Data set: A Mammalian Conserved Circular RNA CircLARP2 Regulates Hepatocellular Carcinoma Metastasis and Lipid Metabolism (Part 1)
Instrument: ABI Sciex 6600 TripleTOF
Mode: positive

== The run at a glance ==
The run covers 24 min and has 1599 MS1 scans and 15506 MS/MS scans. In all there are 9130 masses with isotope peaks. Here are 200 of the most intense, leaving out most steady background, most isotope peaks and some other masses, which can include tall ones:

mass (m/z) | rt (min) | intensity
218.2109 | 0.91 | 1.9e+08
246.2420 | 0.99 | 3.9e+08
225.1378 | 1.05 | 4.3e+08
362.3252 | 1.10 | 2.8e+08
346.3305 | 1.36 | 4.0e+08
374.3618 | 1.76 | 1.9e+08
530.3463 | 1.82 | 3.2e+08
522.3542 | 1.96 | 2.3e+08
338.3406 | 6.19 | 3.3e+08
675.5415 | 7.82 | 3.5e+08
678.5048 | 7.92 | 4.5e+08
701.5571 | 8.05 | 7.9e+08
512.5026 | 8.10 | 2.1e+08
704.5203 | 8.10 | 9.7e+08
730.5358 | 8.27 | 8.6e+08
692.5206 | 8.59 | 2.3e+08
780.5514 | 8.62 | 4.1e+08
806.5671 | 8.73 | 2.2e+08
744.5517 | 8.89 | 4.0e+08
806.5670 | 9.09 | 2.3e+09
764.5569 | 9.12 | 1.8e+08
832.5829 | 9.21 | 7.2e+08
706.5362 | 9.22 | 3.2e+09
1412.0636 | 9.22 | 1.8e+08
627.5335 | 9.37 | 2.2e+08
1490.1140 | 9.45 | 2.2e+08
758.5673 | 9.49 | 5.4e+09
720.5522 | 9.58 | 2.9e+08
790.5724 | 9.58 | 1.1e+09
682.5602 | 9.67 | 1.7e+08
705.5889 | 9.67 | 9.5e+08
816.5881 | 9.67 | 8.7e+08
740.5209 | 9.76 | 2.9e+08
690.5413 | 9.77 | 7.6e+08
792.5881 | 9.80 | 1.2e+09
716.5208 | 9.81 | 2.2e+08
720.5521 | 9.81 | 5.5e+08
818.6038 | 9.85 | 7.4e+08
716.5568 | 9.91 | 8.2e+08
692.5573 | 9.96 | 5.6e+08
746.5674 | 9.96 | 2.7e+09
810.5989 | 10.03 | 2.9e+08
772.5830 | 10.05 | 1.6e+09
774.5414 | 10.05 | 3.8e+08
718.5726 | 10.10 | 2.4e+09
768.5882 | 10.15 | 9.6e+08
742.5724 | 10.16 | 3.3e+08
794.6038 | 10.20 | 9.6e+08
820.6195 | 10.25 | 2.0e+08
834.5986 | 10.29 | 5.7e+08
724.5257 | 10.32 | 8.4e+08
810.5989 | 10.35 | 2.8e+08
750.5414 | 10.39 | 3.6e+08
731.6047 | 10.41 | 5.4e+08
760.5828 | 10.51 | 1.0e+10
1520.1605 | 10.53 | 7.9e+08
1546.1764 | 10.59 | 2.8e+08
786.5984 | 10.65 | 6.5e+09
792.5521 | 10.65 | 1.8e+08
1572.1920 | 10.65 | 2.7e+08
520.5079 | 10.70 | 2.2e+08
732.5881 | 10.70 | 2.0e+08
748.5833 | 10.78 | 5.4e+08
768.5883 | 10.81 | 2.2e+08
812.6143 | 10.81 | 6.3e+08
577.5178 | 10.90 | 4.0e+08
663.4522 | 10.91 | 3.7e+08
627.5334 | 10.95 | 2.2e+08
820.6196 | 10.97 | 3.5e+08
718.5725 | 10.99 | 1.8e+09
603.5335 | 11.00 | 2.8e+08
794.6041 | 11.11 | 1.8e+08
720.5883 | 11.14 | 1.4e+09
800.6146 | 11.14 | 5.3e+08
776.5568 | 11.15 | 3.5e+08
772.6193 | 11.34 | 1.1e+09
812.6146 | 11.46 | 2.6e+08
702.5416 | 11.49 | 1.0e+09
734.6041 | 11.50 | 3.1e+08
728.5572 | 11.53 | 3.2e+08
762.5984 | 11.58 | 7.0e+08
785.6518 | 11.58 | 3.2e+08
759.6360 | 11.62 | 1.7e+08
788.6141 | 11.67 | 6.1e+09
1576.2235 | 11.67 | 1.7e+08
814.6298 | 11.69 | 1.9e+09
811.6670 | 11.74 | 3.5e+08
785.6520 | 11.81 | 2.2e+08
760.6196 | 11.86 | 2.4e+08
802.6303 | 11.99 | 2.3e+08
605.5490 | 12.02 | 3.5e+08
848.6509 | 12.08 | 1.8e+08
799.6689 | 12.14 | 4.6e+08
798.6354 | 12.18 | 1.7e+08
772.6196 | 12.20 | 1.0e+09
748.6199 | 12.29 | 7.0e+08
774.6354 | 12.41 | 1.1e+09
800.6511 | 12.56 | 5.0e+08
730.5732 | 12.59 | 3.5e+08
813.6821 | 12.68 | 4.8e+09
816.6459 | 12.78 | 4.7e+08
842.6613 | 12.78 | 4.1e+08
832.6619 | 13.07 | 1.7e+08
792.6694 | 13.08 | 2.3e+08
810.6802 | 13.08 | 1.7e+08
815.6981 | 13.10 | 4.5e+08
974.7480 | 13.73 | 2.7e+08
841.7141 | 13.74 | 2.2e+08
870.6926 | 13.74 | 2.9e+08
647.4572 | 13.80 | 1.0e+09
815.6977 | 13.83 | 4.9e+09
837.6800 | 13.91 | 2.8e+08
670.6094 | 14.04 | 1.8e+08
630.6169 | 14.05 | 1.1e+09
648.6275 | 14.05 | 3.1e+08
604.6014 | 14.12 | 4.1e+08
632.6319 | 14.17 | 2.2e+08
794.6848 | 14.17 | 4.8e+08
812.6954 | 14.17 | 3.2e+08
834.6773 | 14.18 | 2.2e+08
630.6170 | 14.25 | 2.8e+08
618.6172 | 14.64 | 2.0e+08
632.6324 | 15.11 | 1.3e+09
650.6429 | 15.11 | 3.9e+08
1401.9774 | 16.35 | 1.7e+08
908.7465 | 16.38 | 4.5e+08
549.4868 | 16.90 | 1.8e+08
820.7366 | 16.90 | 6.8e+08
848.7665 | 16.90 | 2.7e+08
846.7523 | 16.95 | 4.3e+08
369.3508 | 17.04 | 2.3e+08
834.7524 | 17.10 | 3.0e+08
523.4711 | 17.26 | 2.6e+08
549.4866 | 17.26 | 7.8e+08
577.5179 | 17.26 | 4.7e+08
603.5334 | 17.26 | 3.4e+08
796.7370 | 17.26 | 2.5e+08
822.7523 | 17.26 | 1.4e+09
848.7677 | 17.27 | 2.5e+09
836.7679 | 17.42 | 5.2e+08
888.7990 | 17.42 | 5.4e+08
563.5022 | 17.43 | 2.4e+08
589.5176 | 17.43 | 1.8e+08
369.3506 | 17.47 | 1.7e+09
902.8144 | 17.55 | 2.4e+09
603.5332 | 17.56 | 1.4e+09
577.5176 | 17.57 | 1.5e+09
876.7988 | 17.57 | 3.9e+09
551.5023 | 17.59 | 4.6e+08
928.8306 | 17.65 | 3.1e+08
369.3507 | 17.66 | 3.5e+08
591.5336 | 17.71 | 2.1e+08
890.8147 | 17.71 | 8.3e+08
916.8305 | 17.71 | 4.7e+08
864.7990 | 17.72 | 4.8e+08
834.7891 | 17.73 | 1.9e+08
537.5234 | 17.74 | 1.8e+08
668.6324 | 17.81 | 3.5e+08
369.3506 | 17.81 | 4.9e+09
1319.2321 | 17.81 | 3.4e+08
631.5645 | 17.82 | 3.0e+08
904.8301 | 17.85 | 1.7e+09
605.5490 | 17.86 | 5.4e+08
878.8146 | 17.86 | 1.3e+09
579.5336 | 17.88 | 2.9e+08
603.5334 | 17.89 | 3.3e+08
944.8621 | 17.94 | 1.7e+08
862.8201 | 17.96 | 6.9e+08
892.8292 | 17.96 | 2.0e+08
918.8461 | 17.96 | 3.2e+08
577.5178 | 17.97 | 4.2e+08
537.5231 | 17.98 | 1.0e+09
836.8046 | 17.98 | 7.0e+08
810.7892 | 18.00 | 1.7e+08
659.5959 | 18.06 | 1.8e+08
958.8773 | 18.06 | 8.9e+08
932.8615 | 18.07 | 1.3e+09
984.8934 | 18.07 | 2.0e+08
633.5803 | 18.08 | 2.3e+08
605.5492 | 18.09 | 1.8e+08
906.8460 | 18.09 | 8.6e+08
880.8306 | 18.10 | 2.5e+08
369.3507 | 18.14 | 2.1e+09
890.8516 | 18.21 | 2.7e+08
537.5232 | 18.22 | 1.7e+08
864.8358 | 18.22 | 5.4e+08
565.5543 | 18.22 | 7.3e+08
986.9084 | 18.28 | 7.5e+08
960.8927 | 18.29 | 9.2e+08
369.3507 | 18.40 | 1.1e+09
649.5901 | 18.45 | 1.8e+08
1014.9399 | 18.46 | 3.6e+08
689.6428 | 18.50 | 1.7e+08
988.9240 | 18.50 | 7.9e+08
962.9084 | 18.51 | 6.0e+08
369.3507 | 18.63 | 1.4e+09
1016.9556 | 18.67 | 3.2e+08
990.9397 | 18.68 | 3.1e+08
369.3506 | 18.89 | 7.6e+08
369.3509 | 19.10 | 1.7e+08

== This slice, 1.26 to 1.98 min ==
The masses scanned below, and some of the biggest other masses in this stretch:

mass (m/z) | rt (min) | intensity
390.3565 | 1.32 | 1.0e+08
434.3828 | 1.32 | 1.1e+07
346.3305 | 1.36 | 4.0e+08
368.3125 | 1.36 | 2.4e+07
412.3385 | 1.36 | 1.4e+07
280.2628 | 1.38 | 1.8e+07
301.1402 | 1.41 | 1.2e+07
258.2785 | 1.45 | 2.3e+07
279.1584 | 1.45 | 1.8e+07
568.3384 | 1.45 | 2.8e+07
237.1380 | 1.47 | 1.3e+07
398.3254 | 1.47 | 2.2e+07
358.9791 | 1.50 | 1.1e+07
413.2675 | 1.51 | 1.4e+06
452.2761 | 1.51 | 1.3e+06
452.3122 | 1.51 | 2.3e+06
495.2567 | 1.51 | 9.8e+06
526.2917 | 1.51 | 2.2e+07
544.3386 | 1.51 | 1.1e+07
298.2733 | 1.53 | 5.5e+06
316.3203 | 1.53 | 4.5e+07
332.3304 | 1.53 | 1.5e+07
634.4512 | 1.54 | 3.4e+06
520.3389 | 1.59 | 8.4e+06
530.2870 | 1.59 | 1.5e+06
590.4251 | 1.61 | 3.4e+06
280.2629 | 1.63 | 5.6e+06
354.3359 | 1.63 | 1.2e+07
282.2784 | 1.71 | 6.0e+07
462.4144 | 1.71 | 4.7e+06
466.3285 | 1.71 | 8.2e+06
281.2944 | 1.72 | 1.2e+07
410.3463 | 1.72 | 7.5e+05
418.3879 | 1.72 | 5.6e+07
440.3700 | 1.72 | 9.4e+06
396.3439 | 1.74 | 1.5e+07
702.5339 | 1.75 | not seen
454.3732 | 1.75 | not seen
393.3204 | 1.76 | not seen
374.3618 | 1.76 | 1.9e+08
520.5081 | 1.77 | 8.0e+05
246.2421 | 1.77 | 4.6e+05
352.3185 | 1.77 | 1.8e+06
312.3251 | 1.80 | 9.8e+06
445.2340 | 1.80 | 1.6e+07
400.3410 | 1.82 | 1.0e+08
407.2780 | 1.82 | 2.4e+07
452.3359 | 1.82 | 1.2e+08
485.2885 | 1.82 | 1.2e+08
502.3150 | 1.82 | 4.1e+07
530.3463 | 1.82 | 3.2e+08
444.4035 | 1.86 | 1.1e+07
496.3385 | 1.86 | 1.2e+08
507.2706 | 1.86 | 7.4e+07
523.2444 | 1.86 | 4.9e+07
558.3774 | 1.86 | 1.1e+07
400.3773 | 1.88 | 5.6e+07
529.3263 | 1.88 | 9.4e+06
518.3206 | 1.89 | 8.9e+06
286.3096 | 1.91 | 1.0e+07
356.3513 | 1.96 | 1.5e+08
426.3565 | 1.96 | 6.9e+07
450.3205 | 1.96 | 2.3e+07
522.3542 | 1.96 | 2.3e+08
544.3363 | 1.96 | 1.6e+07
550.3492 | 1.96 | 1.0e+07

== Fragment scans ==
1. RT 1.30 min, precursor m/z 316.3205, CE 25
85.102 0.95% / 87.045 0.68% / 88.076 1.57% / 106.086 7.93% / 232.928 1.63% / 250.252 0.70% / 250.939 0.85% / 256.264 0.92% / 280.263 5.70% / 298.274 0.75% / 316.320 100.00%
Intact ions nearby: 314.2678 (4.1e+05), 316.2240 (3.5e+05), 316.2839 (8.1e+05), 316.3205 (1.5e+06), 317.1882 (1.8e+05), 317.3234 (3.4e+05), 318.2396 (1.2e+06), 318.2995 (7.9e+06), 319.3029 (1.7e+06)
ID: Ion formula probably C19H42NO2+. Confidence 0.77.
Assigned peaks:
  85.102 C6H13+
  87.045 C4H7O2+
  256.264 C16H34NO+ (loss of C3H8O)
  316.320 C19H42NO2+ precursor

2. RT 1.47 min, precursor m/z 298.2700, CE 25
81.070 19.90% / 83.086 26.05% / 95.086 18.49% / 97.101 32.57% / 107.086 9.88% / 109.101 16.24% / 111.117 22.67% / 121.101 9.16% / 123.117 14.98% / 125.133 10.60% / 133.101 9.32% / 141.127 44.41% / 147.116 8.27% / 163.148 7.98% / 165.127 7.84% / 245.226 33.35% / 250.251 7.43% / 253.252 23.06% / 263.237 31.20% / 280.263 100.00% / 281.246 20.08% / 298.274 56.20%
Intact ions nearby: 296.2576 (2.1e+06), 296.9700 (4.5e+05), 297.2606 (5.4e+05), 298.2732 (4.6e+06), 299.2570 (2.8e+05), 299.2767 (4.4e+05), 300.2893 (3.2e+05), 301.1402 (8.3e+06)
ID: Low-mass fragments fit 97.101 C7H13+, 95.086 C7H11+, 83.086 C6H11+, 81.070 C6H9+.

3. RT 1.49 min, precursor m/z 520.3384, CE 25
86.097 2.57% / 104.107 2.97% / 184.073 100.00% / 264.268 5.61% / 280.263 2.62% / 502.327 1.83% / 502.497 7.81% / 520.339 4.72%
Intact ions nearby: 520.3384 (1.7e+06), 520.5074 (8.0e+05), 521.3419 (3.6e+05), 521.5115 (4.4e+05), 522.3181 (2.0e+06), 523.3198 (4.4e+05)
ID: Level 3: LPC 18:2 | C26H50NO7P | [M+H]+.
Assigned peaks:
  184.073 C5H15NO4P+
  264.268 C18H34N+
  520.339 C26H51NO7P+ precursor

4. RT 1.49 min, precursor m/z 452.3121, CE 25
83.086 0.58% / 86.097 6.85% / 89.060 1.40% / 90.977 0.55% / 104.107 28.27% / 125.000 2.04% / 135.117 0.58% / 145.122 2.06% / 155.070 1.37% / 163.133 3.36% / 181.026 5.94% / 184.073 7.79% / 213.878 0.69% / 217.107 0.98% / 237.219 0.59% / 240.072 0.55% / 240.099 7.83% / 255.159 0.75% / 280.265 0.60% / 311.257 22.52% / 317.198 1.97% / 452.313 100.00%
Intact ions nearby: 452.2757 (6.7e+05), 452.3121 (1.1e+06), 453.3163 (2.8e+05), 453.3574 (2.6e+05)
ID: Likely formula C22H46NO6P ([M+H]+, ion C22H47NO6P+). Confidence 0.92. Likely class: Glycerophospholipids.
Assigned peaks:
  86.097 C5H12N+
  104.107 C5H14NO+
  125.000 C2H6O4P+
  145.122 C8H17O2+
  155.070 C8H11O3+
  163.133 C8H19O3+
  181.026 C5H10O5P+
  184.073 C5H15NO4P+
  240.099 C8H19NO5P+
  311.257 C19H35O3+
  452.313 C22H47NO6P+ precursor

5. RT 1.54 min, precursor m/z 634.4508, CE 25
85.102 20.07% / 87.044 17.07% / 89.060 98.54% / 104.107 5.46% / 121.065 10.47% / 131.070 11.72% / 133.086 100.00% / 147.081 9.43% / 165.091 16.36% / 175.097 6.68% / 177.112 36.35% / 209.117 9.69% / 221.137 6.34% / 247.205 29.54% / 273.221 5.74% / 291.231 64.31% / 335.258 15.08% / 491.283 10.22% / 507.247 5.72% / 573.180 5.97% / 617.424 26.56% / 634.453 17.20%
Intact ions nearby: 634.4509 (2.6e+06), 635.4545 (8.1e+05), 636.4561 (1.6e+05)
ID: The ion is C33H64NO10+. Confidence 1.00. Likely class: Phenol ethers.
Assigned peaks:
  85.102 C6H13+
  87.044 C4H7O2+
  89.060 C4H9O2+
  121.065 C8H9O+
  131.070 C6H11O3+
  133.086 C6H13O3+
  147.081 C10H11O+
  165.091 C10H13O2+
  175.097 C8H15O4+
  177.112 C8H17O4+
  209.117 C12H17O3+
  247.205 C17H27O+
  273.221 C19H29O+
  291.231 C19H31O2+
  335.258 C21H35O3+
  634.453 C33H64NO10+ precursor

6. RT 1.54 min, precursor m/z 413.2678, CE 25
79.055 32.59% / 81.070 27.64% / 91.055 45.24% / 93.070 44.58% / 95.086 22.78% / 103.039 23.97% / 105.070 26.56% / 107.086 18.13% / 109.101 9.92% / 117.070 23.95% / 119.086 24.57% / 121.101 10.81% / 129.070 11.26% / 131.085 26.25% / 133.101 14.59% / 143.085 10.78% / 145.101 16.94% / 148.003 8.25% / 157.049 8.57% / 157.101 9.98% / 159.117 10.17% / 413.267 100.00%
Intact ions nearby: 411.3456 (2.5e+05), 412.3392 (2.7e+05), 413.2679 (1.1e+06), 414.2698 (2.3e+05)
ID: The ion is C26H37O4+. Confidence 0.99.
Assigned peaks:
  79.055 C6H7+
  81.070 C6H9+
  91.055 C7H7+
  93.070 C7H9+
  95.086 C7H11+
  103.039 C4H7O3+
  105.070 C8H9+
  107.086 C8H11+
  109.101 C8H13+
  117.070 C9H9+
  119.086 C9H11+
  121.101 C9H13+
  129.070 C10H9+
  131.085 C10H11+
  133.101 C10H13+
  143.085 C11H11+
  145.101 C11H13+
  157.049 C7H9O4+
  157.101 C12H13+
  159.117 C12H15+
  413.267 C26H37O4+ precursor

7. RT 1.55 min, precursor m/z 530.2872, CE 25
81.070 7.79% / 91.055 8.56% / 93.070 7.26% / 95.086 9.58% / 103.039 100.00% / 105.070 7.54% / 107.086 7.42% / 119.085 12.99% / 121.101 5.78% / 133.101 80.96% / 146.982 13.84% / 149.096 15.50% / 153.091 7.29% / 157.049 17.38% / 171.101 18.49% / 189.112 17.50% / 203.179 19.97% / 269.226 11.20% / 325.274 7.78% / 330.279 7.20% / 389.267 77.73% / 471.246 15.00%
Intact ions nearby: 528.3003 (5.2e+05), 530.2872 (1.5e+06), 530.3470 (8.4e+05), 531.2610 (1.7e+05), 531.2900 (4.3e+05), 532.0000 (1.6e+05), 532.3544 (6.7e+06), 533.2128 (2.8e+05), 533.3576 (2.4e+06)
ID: The ion is C26H45NO8P+. Confidence 0.98. Likely class: Glycerophospholipids.
Assigned peaks:
  81.070 C6H9+
  91.055 C7H7+
  93.070 C7H9+
  95.086 C7H11+
  103.039 C4H7O3+
  105.070 C8H9+
  107.086 C8H11+
  119.085 C9H11+
  121.101 C9H13+
  133.101 C10H13+
  149.096 C10H13O+
  153.091 C9H13O2+
  157.049 C7H9O4+
  171.101 C9H15O3+
  189.112 C9H17O4+
  203.179 C15H23+
  269.226 C20H29+
  325.274 C20H37O3+
  330.279 C22H36NO+

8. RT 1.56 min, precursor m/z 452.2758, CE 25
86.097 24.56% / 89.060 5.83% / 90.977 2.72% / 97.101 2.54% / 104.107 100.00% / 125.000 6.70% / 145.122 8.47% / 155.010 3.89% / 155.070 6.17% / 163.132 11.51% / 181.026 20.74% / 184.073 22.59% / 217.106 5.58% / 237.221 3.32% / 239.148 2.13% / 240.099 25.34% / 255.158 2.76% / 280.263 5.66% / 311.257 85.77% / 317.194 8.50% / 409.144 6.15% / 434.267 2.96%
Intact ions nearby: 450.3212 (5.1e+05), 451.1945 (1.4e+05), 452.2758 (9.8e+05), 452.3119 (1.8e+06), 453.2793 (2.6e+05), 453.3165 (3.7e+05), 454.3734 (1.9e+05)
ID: The ion is C21H43NO7P+. Confidence 1.00. Likely class: Glycerophospholipids.
Assigned peaks:
  86.097 C5H12N+
  89.060 C4H9O2+
  104.107 C5H14NO+
  125.000 C2H6O4P+
  145.122 C8H17O2+
  155.070 C8H11O3+
  163.132 C8H19O3+
  181.026 C5H10O5P+
  184.073 C5H15NO4P+
  240.099 C8H19NO5P+
  280.263 C18H34NO+
  311.257 C19H35O3+

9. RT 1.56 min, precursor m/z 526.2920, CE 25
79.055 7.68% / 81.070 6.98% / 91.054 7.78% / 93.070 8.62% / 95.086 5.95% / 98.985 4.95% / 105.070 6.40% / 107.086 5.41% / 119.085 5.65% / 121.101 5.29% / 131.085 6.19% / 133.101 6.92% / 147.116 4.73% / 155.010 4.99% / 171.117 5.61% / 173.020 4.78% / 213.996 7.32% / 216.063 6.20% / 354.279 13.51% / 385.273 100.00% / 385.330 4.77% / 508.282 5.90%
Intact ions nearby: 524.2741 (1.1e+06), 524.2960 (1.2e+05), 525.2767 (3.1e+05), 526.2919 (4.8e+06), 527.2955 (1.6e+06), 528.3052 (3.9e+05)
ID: LPE 22:6, C27H44NO7P, [M+H]+; lysophosphatidylethanolamine by its class-specific fragments. The chain is known only by its carbons and double bonds.
Assigned peaks:
  79.055 C6H7+
  81.070 C6H9+
  91.054 C7H7+
  93.070 C7H9+
  95.086 C7H11+
  98.985 H4O4P+
  105.070 C8H9+
  107.086 C8H11+
  119.085 C9H11+
  121.101 C9H13+
  131.085 C10H11+
  133.101 C10H13+
  147.116 C11H15+
  155.010 C3H8O5P+
  171.117 C13H15+
  216.063 C5H15NO6P+
  354.279 C24H36NO+
  385.273 C25H37O3+
  508.282 C27H43NO6P+ (loss of H2O)

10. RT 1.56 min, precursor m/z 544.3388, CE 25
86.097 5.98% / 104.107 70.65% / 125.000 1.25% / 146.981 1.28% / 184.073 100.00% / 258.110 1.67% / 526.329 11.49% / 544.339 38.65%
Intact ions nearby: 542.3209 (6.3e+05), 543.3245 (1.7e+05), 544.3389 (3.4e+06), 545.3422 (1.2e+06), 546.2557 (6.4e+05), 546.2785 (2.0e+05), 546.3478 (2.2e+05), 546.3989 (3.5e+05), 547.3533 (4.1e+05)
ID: LPC 20:4, C28H50NO7P, [M+H]+; lysophosphatidylcholine by its class-specific fragments.
Assigned peaks:
  86.097 C5H12N+
  104.107 C5H14NO+
  184.073 C5H15NO4P+
  526.329 C28H49NO6P+ (loss of H2O)
  544.339 C28H51NO7P+ precursor

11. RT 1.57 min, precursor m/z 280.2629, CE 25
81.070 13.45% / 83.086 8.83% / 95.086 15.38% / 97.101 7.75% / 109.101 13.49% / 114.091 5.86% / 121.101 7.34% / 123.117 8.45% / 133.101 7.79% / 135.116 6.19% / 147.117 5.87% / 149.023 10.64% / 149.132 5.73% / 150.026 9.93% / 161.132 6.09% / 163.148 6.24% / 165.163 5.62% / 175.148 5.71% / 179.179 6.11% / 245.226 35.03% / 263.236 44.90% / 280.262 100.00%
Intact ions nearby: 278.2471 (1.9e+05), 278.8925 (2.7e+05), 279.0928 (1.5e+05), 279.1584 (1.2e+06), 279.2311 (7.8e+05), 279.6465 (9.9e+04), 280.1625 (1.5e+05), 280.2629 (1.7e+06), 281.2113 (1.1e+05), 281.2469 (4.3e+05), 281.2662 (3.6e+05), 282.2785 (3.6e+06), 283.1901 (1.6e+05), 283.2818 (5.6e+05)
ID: The ion is C18H34NO+. Confidence 1.00.
Assigned peaks:
  81.070 C6H9+
  83.086 C6H11+
  95.086 C7H11+
  97.101 C7H13+
  109.101 C8H13+
  114.091 C6H12NO+
  121.101 C9H13+
  123.117 C9H15+
  133.101 C10H13+
  135.116 C10H15+
  147.117 C11H15+
  149.132 C11H17+
  163.148 C12H19+
  165.163 C12H21+
  179.179 C13H23+
  245.226 C18H29+ (loss of H2O + NH3)
  263.236 C18H31O+ (loss of NH3)
  280.262 C18H34NO+ precursor

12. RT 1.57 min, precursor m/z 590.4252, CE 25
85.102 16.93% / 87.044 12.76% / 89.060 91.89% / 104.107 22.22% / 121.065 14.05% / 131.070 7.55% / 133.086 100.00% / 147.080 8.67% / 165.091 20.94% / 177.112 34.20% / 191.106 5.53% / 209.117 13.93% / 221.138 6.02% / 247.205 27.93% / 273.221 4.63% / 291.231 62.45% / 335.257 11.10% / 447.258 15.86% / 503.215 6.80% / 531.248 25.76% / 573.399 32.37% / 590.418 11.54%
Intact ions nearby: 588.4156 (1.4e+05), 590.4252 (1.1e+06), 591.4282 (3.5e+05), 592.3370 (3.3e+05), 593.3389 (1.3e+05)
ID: The ion is C31H60NO9+. Confidence 1.00. Likely class: Phenol ethers.
Assigned peaks:
  85.102 C6H13+
  87.044 C4H7O2+
  121.065 C8H9O+
  131.070 C6H11O3+
  147.080 C10H11O+
  165.091 C10H13O2+
  191.106 C12H15O2+
  209.117 C12H17O3+
  247.205 C17H27O+
  273.221 C19H29O+
  291.231 C19H31O2+
  447.258 C22H39O9+
  573.399 C31H57O9+ (loss of NH3)

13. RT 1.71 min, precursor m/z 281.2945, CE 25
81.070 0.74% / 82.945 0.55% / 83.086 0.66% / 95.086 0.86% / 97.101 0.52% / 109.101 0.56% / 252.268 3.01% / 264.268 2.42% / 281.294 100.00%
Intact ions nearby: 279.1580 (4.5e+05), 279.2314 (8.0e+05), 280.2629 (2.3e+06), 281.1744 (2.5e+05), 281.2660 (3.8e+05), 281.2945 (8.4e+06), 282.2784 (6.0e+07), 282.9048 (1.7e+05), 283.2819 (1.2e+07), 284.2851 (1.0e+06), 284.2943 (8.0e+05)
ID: The ion is C18H37N2+. Confidence 0.96.
Assigned peaks:
  81.070 C6H9+
  83.086 C6H11+
  95.086 C7H11+
  97.101 C7H13+
  109.101 C8H13+
  252.268 C17H34N+ (loss of CH3N)
  264.268 C18H34N+ (loss of NH3)
  281.294 C18H37N2+ precursor

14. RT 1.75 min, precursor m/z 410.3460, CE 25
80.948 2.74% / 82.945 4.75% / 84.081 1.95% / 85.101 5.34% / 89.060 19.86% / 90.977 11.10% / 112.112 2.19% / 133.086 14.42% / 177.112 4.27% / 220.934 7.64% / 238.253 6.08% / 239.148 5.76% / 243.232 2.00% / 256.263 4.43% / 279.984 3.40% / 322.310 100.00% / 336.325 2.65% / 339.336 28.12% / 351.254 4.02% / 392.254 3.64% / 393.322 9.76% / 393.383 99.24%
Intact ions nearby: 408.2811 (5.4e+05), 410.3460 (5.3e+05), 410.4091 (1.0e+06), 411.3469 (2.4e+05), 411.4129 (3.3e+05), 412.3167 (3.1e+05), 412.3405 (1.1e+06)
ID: Low-mass fragments fit 133.086 C6H13O3+, 89.060 C4H9O2+, 85.101 C6H13+. The spectrum may be mixed.

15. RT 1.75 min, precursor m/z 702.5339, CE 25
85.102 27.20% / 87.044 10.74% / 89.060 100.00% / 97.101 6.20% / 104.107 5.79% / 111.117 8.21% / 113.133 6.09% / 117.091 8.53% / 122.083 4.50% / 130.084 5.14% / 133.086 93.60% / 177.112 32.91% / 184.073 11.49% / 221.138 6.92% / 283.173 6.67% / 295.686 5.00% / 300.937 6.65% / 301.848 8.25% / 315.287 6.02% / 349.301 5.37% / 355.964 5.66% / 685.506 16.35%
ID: Likely formula C35H72O12 ([M+NH4]+, ion C35H76NO12+). Confidence 0.78.
Assigned peaks:
  85.102 C6H13+
  87.044 C4H7O2+
  89.060 C4H9O2+
  97.101 C7H13+
  111.117 C8H15+
  113.133 C8H17+
  117.091 C6H13O2+
  133.086 C6H13O3+
  177.112 C8H17O4+
  221.138 C10H21O5+
Candidates for C35H72O12 [M+NH4]+, with the chance of each:
  CCCCCCCCCCCCCOCCOCCOCCOCCOCCOCCOCCOCCOCCOCCOCCO, p=47%
  CC(C)CCCCCCCCCCOCCOCCOCCOCCOCCOCCOCCOCCOCCOCCOCCO, p=4%
  something else, p=49%

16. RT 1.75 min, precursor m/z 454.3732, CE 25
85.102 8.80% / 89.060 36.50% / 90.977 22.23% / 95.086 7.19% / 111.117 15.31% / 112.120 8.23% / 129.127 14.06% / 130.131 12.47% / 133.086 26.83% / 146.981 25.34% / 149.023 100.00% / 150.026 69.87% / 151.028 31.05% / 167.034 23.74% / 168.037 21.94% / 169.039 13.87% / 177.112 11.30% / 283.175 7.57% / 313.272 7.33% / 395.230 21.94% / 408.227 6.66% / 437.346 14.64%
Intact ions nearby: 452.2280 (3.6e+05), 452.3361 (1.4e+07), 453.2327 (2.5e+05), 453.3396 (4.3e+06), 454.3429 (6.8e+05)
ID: Low-mass fragments fit 149.023 C8H5O3+, 133.086 C6H13O3+, 129.127 C8H17O+, 111.117 C8H15+, 95.086 C7H11+, 89.060 C4H9O2+, 85.102 C6H13+.

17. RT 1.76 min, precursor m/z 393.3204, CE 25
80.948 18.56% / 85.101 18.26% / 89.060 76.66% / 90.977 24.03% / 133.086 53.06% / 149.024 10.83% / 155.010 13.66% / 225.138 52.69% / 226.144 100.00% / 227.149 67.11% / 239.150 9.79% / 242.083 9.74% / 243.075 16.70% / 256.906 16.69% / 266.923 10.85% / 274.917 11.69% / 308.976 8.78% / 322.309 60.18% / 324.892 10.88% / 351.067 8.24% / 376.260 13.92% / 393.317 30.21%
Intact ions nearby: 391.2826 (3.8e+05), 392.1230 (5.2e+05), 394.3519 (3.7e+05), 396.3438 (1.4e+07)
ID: Ion formula probably C21H45O6+.

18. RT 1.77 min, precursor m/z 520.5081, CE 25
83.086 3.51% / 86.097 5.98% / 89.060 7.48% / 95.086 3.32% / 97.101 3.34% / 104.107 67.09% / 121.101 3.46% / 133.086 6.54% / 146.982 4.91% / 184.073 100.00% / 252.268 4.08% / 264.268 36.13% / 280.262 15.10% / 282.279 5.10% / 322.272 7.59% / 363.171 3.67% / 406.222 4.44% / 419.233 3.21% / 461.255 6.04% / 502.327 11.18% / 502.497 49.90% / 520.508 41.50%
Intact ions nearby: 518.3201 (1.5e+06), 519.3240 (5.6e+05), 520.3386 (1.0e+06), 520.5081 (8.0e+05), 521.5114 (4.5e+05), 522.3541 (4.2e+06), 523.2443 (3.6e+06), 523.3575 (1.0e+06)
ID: Low-mass fragments fit 133.086 C6H13O3+, 104.107 C5H14NO+, 89.060 C4H9O2+, 86.097 C5H12N+. The spectrum may be mixed.

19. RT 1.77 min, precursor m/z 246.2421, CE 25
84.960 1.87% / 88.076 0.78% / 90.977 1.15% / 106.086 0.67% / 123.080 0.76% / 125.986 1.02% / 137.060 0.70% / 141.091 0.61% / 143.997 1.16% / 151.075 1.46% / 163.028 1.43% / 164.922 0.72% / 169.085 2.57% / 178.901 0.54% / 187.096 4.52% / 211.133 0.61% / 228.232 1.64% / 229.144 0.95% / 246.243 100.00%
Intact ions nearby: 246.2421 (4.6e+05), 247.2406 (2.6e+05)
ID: Ion formula probably C14H32NO2+. Another ion of the same compound would help confirm this.

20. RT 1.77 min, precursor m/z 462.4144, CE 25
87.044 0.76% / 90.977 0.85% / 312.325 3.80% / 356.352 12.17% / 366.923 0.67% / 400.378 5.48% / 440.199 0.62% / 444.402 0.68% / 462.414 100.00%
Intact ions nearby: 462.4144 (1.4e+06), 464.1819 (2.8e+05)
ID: Likely formula C26H55NO5 ([M+H]+, ion C26H56NO5+). Confidence 0.83.
Assigned peaks:
  87.044 C4H7O2+
  356.352 C22H46NO2+
  400.378 C24H50NO3+ (loss of C2H6O2)
  462.414 C26H56NO5+ precursor
Candidates for C26H55NO5 [M+H]+, with the chance of each:
  CCCCCCCCCCCCCCCCN(CCOCCO)CCOCCOCCO (in silico), p=22%
  something else, p=78%

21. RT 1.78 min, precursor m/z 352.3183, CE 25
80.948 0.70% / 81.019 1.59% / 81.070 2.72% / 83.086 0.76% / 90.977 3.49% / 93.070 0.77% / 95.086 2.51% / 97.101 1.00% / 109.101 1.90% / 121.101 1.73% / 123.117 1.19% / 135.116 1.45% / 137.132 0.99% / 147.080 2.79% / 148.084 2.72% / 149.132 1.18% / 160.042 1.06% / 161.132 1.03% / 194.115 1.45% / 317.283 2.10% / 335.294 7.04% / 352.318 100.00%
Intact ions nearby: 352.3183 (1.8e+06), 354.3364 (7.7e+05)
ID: The ion is C20H43NNaO2+. Another ion of the same compound would help confirm this.

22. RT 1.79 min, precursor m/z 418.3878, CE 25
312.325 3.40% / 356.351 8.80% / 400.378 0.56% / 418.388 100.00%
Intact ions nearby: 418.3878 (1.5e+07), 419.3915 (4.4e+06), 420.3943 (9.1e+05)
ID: [M+H]+ of C24H51NO4; a weak lead is CCCCCCCCCCCCCCCCN(CCOCCO)CCOCCO or something close to it. Confidence 0.66.
Assigned peaks:
  356.351 C22H46NO2+ (loss of C2H6O2)
  400.378 C24H50NO3+ (loss of H2O)
  418.388 C24H52NO4+ precursor

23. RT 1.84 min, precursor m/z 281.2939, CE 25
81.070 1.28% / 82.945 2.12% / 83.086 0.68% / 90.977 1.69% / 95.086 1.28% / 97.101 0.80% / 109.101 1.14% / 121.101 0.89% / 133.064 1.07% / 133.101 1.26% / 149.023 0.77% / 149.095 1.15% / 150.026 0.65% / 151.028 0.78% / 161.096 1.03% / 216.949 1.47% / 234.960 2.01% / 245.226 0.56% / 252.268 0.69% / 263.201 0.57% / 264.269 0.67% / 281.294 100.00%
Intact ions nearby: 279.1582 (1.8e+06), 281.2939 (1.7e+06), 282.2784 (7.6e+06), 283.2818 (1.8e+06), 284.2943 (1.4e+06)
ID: The ion is C18H37N2+. This scan alone may not settle the call.

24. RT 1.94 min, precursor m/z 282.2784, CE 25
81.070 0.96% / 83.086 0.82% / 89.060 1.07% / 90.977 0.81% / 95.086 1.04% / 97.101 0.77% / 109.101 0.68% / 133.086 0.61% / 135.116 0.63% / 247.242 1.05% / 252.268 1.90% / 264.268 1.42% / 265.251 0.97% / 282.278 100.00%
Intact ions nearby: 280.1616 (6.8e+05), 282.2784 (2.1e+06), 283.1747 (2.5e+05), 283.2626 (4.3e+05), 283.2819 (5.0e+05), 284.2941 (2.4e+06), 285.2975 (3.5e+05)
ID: Probably SPB 18:1;O2, C18H37NO2, as [M+H-H2O]+. Confidence 0.75.
Assigned peaks:
  81.070 C6H9+
  83.086 C6H11+
  95.086 C7H11+
  97.101 C7H13+
  109.101 C8H13+
  135.116 C10H15+
  247.242 C18H31+ (loss of H2O + NH3)
  252.268 C17H34N+ (loss of CH2O)
  282.278 C18H36NO+ precursor

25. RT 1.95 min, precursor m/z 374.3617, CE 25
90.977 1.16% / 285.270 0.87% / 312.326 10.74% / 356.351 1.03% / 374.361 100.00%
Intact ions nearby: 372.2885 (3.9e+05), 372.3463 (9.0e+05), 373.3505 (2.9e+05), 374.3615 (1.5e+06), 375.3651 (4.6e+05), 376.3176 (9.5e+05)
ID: The ion is C22H48NO3+. Confidence 0.96.
Assigned peaks:
  312.326 C20H42NO+ (loss of C2H6O2)
  374.361 C22H48NO3+ precursor

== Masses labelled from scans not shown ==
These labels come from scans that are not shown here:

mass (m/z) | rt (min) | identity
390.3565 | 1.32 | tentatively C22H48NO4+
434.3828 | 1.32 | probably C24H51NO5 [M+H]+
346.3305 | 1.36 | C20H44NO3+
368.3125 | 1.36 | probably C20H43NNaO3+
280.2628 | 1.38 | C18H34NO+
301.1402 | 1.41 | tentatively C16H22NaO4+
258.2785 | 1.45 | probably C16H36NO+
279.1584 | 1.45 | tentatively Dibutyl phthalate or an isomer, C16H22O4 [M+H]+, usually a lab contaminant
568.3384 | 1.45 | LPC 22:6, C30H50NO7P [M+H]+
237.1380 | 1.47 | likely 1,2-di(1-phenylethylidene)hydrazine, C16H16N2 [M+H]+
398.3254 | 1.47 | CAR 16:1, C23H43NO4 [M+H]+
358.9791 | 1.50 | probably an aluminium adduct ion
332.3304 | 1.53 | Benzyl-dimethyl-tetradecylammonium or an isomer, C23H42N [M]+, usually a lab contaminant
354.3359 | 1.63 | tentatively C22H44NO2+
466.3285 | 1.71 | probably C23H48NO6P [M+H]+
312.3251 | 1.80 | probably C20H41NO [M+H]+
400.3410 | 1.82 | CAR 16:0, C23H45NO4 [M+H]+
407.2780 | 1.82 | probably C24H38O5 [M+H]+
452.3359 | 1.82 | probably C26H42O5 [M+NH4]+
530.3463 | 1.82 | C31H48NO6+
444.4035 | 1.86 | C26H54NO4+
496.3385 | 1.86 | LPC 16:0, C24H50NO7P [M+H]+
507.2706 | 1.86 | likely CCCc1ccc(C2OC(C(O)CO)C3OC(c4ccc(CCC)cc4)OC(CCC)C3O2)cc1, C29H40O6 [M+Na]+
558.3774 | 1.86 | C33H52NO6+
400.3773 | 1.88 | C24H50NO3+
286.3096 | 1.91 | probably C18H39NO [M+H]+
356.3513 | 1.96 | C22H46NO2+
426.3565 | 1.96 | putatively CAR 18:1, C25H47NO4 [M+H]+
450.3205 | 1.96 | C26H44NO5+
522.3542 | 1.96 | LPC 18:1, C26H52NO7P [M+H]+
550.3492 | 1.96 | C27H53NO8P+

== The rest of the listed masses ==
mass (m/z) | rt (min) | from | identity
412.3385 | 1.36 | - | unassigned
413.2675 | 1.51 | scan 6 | C26H37O4+
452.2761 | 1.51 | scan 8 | C21H43NO7P+
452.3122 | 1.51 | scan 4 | probably C22H46NO6P [M+H]+
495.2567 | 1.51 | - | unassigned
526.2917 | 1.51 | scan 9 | LPE 22:6, C27H44NO7P [M+H]+
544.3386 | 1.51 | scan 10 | LPC 20:4, C28H50NO7P [M+H]+
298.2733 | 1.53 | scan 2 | unassigned
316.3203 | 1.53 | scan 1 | tentatively C19H42NO2+
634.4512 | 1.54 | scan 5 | C33H64NO10+
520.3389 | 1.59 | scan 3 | LPC 18:2, C26H50NO7P [M+H]+
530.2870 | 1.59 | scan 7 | C26H45NO8P+
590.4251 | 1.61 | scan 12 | C31H60NO9+
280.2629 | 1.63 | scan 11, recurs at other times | C18H34NO+ (perhaps background, or a peak's tail)
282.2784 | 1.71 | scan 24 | likely SPB 18:1;O2, C18H37NO2 [M+H-H2O]+
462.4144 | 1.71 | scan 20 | probably C26H55NO5 [M+H]+
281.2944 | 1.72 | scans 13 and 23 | C18H37N2+
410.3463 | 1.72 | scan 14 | unassigned
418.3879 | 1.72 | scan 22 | tentatively CCCCCCCCCCCCCCCCN(CCOCCO)CCOCCO or an isomer, C24H51NO4 [M+H]+, usually a lab contaminant
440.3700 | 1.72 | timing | probably [M+Na]+ of the molecule that gives 418.3879 (tentatively CCCCCCCCCCCCCCCCN(CCOCCO)CCOCCO or an isomer), usually a lab contaminant
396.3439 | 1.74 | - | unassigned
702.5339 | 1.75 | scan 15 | probably C35H72O12 [M+NH4]+ (not in the survey scan, so doubtful)
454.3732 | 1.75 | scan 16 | unassigned
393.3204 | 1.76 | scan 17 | tentatively C21H45O6+ (not in the survey scan, so doubtful)
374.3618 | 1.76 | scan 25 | C22H48NO3+
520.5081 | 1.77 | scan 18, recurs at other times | unassigned (perhaps background, or a peak's tail)
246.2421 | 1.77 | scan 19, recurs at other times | tentatively C14H32NO2+ (perhaps background, or a peak's tail)
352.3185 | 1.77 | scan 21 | probably C20H43NNaO2+
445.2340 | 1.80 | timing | probably [M+K]+ of the molecule that gives 407.2780 (C24H38O5)
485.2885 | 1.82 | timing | probably [M+H]+ of the molecule that gives 507.2706 (C29H40O6)
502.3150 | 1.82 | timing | probably [M+NH4]+ of the molecule that gives 507.2706 (C29H40O6)
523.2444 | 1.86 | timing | probably [M+K]+ of the molecule that gives 507.2706 (C29H40O6)
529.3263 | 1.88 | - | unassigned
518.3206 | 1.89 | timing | probably [M+Na]+ of the molecule that gives 496.3385 (LPC 16:0)
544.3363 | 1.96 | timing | probably [M+Na]+ of the molecule that gives 522.3542 (LPC 18:1)

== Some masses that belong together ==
- At 1.72 min, 2 masses probably come from one molecule, tentatively CCCCCCCCCCCCCCCCN(CCOCCO)CCOCCO or an isomer (C24H51NO4), usually a lab contaminant: 418.3879 [M+H]+ and 440.3700 [M+Na]+.
- At 1.82 min, 2 masses probably come from one molecule, C24H38O5: 407.2780 [M+H]+ and 445.2340 [M+K]+.
- At 1.86 min, 2 masses probably come from one molecule, LPC 16:0 (C24H50NO7P): 496.3385 [M+H]+ and 518.3206 [M+Na]+.
- At 1.86 min, 4 masses probably come from one molecule, likely CCCc1ccc(C2OC(C(O)CO)C3OC(c4ccc(CCC)cc4)OC(CCC)C3O2)cc1 (C29H40O6): 507.2706 [M+Na]+, 485.2885 [M+H]+, 502.3150 [M+NH4]+ and 523.2444 [M+K]+.
- At 1.96 min, 2 masses probably come from one molecule, LPC 18:1 (C26H52NO7P): 522.3542 [M+H]+ and 544.3363 [M+Na]+.